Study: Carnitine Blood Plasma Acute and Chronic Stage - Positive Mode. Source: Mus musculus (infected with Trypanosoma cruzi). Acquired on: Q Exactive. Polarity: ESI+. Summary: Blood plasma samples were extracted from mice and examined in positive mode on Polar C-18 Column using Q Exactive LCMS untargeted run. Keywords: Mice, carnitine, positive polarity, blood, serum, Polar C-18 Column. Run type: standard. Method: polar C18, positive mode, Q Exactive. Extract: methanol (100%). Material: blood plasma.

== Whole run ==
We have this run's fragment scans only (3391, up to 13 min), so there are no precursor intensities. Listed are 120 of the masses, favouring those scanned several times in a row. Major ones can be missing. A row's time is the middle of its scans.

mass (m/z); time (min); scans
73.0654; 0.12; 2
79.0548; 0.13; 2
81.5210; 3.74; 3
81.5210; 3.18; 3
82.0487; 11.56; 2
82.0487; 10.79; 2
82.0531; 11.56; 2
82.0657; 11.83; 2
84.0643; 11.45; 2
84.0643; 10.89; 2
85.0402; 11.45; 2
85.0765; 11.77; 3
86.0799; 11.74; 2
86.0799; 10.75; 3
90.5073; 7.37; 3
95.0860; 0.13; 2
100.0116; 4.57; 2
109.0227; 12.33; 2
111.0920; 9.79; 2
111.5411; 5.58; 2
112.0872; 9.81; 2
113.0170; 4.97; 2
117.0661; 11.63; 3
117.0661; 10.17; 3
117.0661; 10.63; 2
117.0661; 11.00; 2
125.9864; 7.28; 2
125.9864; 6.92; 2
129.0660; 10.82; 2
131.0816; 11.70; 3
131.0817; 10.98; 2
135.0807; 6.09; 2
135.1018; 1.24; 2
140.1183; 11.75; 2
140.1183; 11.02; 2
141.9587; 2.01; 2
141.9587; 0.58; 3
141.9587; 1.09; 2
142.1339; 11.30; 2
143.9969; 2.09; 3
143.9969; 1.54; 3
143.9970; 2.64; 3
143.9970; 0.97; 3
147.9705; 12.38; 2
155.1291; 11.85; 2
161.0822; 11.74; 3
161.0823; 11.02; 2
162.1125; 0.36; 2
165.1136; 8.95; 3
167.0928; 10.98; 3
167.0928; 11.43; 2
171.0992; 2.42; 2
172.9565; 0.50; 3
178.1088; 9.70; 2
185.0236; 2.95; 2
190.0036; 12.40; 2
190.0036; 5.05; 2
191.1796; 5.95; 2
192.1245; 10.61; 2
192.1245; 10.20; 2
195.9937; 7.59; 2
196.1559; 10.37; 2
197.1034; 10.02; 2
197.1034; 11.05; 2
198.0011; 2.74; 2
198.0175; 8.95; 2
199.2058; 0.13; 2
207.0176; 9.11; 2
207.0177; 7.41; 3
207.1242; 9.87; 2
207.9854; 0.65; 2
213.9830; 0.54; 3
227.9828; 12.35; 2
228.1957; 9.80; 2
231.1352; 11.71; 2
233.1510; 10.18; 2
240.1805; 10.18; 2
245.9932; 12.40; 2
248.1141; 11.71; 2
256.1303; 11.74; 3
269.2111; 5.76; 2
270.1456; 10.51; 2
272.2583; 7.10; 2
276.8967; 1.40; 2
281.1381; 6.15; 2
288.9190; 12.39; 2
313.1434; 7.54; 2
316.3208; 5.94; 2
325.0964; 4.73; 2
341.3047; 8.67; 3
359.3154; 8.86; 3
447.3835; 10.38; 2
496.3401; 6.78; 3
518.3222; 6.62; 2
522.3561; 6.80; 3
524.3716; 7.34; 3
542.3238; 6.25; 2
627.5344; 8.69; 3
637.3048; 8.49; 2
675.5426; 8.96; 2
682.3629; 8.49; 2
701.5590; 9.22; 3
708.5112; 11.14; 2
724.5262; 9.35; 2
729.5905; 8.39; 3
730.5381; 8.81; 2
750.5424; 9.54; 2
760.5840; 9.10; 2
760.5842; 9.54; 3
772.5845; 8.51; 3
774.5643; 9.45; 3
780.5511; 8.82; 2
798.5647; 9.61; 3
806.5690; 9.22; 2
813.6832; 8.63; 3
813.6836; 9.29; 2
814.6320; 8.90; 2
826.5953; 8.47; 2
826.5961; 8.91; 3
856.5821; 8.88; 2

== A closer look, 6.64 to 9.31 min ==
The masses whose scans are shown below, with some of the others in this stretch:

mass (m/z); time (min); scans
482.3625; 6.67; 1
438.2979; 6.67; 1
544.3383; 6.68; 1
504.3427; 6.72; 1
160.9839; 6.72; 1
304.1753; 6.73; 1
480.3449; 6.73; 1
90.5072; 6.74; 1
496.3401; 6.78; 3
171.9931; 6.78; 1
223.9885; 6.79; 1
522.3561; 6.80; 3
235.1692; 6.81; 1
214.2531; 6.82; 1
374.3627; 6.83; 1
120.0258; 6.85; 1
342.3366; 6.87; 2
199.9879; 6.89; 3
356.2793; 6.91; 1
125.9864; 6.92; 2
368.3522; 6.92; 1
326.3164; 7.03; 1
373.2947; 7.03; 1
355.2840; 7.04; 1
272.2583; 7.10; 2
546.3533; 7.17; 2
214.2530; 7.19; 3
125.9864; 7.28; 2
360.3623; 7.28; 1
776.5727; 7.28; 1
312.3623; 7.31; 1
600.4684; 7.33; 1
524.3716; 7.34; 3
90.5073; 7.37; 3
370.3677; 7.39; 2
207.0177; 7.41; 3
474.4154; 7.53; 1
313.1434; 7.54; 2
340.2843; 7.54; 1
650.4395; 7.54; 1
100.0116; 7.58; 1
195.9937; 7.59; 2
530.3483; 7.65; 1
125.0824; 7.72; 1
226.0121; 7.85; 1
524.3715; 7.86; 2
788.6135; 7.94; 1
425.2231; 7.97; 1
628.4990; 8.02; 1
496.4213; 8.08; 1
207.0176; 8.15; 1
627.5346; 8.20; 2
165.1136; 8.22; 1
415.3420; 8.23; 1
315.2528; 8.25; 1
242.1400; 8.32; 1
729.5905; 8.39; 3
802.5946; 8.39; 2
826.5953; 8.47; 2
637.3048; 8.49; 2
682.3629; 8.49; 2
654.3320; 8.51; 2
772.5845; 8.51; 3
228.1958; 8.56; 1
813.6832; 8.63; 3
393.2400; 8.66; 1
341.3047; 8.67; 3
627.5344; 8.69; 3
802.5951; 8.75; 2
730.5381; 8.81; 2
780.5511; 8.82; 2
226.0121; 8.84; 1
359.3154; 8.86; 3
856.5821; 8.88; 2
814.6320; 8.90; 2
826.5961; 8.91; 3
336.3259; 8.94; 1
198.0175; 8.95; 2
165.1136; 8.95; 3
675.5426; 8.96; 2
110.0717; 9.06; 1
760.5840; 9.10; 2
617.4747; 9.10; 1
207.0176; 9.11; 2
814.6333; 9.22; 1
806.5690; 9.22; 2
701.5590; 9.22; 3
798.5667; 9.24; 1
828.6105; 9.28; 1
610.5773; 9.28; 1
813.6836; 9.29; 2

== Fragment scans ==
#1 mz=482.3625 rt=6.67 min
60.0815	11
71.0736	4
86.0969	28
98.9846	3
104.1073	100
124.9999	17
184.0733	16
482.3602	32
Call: C24H52NO6P, seen as [M+H]+: LPC O-16:0.

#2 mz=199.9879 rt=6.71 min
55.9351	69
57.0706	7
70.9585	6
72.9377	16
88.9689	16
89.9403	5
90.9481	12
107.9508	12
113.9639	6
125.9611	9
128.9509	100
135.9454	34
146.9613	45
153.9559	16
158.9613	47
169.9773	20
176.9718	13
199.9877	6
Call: Likely inorganic or metal-containing ion. (p = 0.80)

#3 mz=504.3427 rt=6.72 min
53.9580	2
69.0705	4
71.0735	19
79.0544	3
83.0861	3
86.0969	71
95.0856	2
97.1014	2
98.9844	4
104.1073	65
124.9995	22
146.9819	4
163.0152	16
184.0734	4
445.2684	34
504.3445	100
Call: Appears at about the same time as scan 1, and together they fit one molecule, C24H52NO6P, as [M+H]+ there and [M+Na]+ here. A weak lead: LPC O-16:0, C24H52NO6P, [M+Na]+. Another ion of the same compound would help confirm this. (p = 0.64)

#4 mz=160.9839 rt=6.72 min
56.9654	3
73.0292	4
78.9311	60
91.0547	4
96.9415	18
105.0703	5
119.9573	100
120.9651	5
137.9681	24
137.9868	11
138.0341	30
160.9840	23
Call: Likely inorganic or metal-containing ion. (p = 0.80)

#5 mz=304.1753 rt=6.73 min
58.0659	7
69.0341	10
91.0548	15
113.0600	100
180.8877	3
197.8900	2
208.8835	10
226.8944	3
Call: [M+NH4]+ of C14H22O6, probably C=C(C)C(=O)OCCOCCOCCOC(=O)C(=C)C. (p = 0.73).
Possible structures for C14H22O6 [M+NH4]+ (probability): 73% C=C(C)C(=O)OCCOCCOCCOC(=O)C(=C)C; 27% other

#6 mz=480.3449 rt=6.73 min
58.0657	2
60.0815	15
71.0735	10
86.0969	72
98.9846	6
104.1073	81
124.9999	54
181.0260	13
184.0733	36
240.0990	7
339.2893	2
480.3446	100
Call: Composition C24H51NO6P+; not identified further. (p = 1.00) Likely class: Glycerophospholipids.

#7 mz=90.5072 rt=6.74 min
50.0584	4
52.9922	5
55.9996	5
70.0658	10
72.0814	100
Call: Unknown.

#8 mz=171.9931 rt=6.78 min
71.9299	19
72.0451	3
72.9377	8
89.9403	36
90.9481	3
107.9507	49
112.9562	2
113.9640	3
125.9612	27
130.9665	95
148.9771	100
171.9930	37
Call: Likely inorganic or metal-containing ion. (p = 0.80)

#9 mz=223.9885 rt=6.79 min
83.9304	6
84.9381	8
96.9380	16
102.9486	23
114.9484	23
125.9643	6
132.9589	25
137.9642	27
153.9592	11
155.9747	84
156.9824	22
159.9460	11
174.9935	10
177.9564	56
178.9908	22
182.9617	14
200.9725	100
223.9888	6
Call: Likely inorganic or metal-containing ion. (p = 0.80)

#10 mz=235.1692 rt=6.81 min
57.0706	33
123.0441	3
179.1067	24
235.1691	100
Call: [M+H]+ of C15H22O2, probably 3,5-Ditert-butyl-4-hydroxybenzaldehyde, CC(C)(C)c1cc(C=O)cc(C(C)(C)C)c1O. (p = 0.88).
Possible structures for C15H22O2 [M+H]+ (probability): 88% 3,5-Ditert-butyl-4-hydroxybenzaldehyde, CC(C)(C)c1cc(C=O)cc(C(C)(C)C)c1O; 6% 3,5-Di-tert-butylsalicylaldehyde, CC(C)(C)c1cc(C=O)c(O)c(C(C)(C)C)c1; 6% other

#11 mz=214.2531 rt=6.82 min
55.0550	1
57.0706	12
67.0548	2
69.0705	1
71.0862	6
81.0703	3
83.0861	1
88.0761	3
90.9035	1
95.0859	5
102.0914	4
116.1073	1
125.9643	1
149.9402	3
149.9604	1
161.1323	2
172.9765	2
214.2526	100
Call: Composition C14H32N+; not identified further.

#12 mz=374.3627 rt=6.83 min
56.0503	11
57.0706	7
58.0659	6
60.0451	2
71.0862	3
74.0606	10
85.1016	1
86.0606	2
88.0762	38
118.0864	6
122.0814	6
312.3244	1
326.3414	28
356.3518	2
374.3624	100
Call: [M+H]+ of C22H47NO3; a weak lead is N,N-bis(2-hydroxyethyl)octadecan-1-amine oxide, CCCCCCCCCCCCCCCCCC[N+]([O-])(CCO)CCO or something close to it. (p = 0.60)

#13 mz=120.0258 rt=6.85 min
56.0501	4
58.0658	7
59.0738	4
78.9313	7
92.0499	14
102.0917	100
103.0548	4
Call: No annotation.

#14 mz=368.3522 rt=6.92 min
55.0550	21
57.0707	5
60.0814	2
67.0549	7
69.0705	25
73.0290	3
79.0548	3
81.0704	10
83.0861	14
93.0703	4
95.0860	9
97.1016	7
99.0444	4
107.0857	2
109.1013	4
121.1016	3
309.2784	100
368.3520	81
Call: A weak lead: FA 18:1 ester of choline, C23H46NO2, [M]+. (p = 0.63)

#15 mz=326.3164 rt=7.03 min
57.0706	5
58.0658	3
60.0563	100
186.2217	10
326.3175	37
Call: C19H40N3O+; most likely C19H39N3O as [M+H]+. No structure assigned. (p = 0.99).
Possible structures for C19H39N3O [M+H]+ (probability): 19% N-(diaminomethylidene)octadecanamide, CCCCCCCCCCCCCCCCCC(=O)N=C(N)N; 81% other

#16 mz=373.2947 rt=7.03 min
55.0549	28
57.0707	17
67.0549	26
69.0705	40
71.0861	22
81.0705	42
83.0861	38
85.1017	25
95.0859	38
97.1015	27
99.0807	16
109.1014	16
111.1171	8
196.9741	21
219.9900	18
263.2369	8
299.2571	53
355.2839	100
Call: Probably MG 18:1;O, C21H40O5, as [M+H]+. (p = 0.79)

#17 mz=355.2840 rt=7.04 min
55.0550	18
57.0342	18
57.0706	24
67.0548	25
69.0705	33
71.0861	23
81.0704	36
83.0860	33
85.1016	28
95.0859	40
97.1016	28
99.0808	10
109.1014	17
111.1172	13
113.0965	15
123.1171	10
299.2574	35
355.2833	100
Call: Appears at about the same time as scan 16, and the two masses fit one molecule, C21H40O5, as [M+H]+ there and [M+H-H2O]+ here. So this ion is probably C21H39O4+.

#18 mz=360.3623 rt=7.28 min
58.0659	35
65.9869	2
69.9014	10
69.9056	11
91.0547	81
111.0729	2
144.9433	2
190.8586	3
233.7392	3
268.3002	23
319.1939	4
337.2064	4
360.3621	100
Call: Cetalkonium, CCCCCCCCCCCCCCCC[N+](C)(C)Cc1ccccc1 or a close isomer (C25H46N, [M]+). (p = 0.95) Likely class: Benzene and substituted derivatives.

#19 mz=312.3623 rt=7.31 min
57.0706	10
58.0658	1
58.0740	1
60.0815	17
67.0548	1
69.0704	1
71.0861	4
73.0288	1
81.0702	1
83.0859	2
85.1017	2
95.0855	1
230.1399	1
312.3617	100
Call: Composition C21H46N+; not identified further. (p = 0.99).
Possible structures for C21H46N [M]+ (probability): 33% trimethyl(octadecyl)azanium, CCCCCCCCCCCCCCCCCC[N+](C)(C)C; 67% other

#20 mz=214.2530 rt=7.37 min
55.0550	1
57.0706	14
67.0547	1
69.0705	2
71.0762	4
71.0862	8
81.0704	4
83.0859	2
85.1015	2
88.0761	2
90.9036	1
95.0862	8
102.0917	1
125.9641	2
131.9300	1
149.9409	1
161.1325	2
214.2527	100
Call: Composition C14H32N+; not identified further. (p = 1.00)

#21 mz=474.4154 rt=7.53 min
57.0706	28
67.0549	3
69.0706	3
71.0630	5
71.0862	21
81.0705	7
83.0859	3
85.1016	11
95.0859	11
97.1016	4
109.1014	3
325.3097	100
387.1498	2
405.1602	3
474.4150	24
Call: Ion formula probably C27H56NO5+. Another ion of the same compound would help confirm this. (p = 0.56)

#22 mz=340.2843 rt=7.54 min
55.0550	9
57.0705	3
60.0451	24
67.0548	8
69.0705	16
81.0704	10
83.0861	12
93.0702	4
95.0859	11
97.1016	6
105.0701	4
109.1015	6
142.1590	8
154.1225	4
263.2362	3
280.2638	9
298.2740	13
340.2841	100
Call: C20H38NO3+; most likely C20H37NO3 as [M+H]+. No structure assigned. (p = 0.78) Likely class: Fatty Acyls.

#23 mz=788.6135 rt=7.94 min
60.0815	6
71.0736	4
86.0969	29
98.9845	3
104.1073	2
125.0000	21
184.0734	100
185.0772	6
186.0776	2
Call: [M+H]+ of PC 36:1, C44H86NO8P (rule-based lipid annotation). Only the total of carbons and double bonds is known.

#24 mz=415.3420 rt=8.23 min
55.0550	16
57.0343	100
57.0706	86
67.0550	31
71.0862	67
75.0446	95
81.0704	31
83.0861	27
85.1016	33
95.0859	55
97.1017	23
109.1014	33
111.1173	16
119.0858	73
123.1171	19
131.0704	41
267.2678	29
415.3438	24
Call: Composition C24H47O5+; not identified further. (p = 0.99)

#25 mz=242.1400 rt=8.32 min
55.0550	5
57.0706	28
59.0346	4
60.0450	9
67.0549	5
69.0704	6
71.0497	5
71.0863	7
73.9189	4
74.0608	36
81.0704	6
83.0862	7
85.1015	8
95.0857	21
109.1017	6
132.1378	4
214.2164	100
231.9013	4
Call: Small ions: 95.0857 C7H11+, 85.1015 C6H13+, 74.0608 C3H8NO+, 60.0450 C2H6NO+, 57.0706 C4H9+.

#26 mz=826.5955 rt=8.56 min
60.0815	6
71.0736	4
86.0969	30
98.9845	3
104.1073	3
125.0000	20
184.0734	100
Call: C46H85NO9P+; most likely C46H84NO9P as [M+H]+. No structure assigned. (p = 0.87)

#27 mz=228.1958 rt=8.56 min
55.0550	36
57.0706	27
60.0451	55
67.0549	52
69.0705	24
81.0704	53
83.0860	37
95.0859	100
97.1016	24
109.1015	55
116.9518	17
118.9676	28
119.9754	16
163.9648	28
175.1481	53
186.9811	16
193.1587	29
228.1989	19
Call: Composition C13H26NO2+; not identified further. (p = 0.99)

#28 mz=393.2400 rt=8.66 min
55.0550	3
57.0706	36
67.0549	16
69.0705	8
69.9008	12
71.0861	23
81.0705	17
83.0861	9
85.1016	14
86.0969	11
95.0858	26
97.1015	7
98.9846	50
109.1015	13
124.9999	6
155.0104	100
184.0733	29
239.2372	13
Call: Small ions: 95.0858 C7H11+, 81.0705 C6H9+, 71.0861 C5H11+, 67.0549 C5H7+, 57.0706 C4H9+.

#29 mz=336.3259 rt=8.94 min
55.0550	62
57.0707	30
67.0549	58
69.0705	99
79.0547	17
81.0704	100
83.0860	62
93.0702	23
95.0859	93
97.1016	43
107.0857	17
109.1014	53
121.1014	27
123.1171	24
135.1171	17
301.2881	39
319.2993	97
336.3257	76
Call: A weak lead: FA 22:2 amide, C22H41NO, [M+H]+. (p = 0.61)

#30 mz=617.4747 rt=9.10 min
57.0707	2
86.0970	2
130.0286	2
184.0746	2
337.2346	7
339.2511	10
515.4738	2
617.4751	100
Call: Small ions: 86.0970 C5H12N+, 57.0707 C4H9+.

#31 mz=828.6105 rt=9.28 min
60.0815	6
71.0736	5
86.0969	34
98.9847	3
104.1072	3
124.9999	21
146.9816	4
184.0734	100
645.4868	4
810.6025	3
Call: Small ions: 86.0969 C5H12N+, 60.0815 C3H10N+.

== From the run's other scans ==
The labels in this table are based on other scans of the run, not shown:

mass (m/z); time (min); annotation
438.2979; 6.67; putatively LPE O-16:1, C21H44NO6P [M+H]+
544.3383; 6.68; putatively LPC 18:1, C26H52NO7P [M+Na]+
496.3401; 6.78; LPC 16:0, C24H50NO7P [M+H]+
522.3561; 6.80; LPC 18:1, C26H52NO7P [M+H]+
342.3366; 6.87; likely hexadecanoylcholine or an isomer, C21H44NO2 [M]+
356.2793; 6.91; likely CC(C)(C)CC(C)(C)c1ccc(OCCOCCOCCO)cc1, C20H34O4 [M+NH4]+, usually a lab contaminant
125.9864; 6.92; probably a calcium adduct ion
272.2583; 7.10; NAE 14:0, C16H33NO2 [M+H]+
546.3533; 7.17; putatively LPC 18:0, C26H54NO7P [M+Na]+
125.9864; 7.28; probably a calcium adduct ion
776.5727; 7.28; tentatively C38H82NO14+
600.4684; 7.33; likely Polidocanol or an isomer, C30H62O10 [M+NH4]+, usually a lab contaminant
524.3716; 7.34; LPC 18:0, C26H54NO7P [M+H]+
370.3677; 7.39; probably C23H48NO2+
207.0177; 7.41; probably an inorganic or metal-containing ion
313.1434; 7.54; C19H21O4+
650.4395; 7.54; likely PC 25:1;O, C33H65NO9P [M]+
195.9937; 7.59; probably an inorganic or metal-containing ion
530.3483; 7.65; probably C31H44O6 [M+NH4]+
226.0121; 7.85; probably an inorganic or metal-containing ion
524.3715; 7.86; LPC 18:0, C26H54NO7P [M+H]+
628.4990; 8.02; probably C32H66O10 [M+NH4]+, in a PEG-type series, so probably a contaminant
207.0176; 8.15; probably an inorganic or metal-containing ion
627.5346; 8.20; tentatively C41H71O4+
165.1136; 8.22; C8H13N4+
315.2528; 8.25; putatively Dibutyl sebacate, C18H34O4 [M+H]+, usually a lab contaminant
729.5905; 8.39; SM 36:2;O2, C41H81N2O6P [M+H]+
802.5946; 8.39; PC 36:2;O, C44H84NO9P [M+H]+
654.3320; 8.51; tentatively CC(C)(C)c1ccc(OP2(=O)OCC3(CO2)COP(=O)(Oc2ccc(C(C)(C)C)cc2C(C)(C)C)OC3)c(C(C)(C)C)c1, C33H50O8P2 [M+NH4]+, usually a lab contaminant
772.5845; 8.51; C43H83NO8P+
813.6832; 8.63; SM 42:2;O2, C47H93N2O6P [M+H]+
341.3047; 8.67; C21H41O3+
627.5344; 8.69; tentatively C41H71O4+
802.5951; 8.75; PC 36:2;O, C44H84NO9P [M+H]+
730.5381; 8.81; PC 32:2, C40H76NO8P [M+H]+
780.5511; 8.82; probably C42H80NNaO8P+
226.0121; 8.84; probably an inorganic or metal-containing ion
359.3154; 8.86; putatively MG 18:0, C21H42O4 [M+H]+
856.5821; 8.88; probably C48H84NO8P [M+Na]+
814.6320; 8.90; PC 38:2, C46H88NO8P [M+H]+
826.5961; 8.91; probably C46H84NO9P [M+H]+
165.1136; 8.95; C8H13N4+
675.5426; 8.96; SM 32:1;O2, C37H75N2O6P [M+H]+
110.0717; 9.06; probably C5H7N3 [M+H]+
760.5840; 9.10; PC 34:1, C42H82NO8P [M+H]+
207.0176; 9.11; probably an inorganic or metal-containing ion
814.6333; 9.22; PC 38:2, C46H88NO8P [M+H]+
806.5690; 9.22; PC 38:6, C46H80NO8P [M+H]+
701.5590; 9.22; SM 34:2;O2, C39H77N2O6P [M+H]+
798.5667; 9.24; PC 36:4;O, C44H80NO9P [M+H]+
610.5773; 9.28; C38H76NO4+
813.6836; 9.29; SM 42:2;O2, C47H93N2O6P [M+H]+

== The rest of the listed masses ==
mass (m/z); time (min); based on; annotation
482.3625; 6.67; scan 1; putatively LPC O-16:0, C24H52NO6P [M+H]+
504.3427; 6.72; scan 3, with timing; probably [M+Na]+ of the molecule that gives 482.3625 (putatively LPC O-16:0)
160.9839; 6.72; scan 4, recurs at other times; probably an inorganic or metal-containing ion (perhaps background, or a peak's tail)
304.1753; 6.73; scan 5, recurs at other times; likely C=C(C)C(=O)OCCOCCOCCOC(=O)C(=C)C, C14H22O6 [M+NH4]+, usually a lab contaminant (perhaps background, or a peak's tail)
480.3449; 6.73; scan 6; C24H51NO6P+
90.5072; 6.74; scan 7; unassigned
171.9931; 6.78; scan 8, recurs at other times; probably an inorganic or metal-containing ion (perhaps background, or a peak's tail)
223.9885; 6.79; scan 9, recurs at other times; probably an inorganic or metal-containing ion (perhaps background, or a peak's tail)
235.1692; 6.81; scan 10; likely 3,5-Ditert-butyl-4-hydroxybenzaldehyde, C15H22O2 [M+H]+, usually a lab contaminant
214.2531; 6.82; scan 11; probably C14H32N+
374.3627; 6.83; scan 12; tentatively N,N-bis(2-hydroxyethyl)octadecan-1-amine oxide or an isomer, C22H47NO3 [M+H]+, usually a lab contaminant
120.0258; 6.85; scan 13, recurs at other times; unassigned (perhaps background, or a peak's tail)
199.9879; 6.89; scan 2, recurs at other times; probably an inorganic or metal-containing ion (perhaps background, or a peak's tail)
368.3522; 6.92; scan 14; tentatively FA 18:1 ester of choline, C23H46NO2 [M]+
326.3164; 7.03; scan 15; probably C19H39N3O [M+H]+
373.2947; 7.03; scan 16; likely MG 18:1;O, C21H40O5 [M+H]+
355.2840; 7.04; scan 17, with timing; probably [M+H-H2O]+ of the molecule that gives 373.2947 (likely MG 18:1;O)
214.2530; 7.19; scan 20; C14H32N+
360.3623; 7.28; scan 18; Cetalkonium or an isomer, C25H46N [M]+, usually a lab contaminant
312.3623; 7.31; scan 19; C21H46N+
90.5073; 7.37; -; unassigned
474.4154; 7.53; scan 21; tentatively C27H56NO5+
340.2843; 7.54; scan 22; probably C20H37NO3 [M+H]+
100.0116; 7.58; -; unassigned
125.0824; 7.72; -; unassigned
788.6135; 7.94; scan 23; PC 36:1, C44H86NO8P [M+H]+
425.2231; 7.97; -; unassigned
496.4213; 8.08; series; likely an ethoxylated polymer, in a series with steps of C2H4O
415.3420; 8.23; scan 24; C24H47O5+
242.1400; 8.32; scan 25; unassigned
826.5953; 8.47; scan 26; probably C46H84NO9P [M+H]+
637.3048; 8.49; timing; probably [M+H]+ of the molecule that gives 654.3320 (C33H50O8P2), usually a lab contaminant
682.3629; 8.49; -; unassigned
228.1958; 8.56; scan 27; C13H26NO2+
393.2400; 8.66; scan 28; unassigned
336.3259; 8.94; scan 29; tentatively FA 22:2 amide, C22H41NO [M+H]+, usually a lab contaminant
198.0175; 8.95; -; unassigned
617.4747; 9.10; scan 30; unassigned
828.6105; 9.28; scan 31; unassigned

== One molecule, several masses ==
- At 6.67 min, 2 masses probably come from one molecule, putatively LPC O-16:0 (C24H52NO6P): 482.3625 [M+H]+ and 504.3427 [M+Na]+.
- At 7.03 min, 2 masses probably come from one molecule, likely MG 18:1;O (C21H40O5): 373.2947 [M+H]+ and 355.2840 [M+H-H2O]+.
- At 8.51 min, 2 masses probably come from one molecule, tentatively CC(C)(C)c1ccc(OP2(=O)OCC3(CO2)COP(=O)(Oc2ccc(C(C)(C)C)cc2C(C)(C)C)OC3)c(C(C)(C)C)c1 (C33H50O8P2), usually a lab contaminant: 654.3320 [M+NH4]+ and 637.3048 [M+H]+.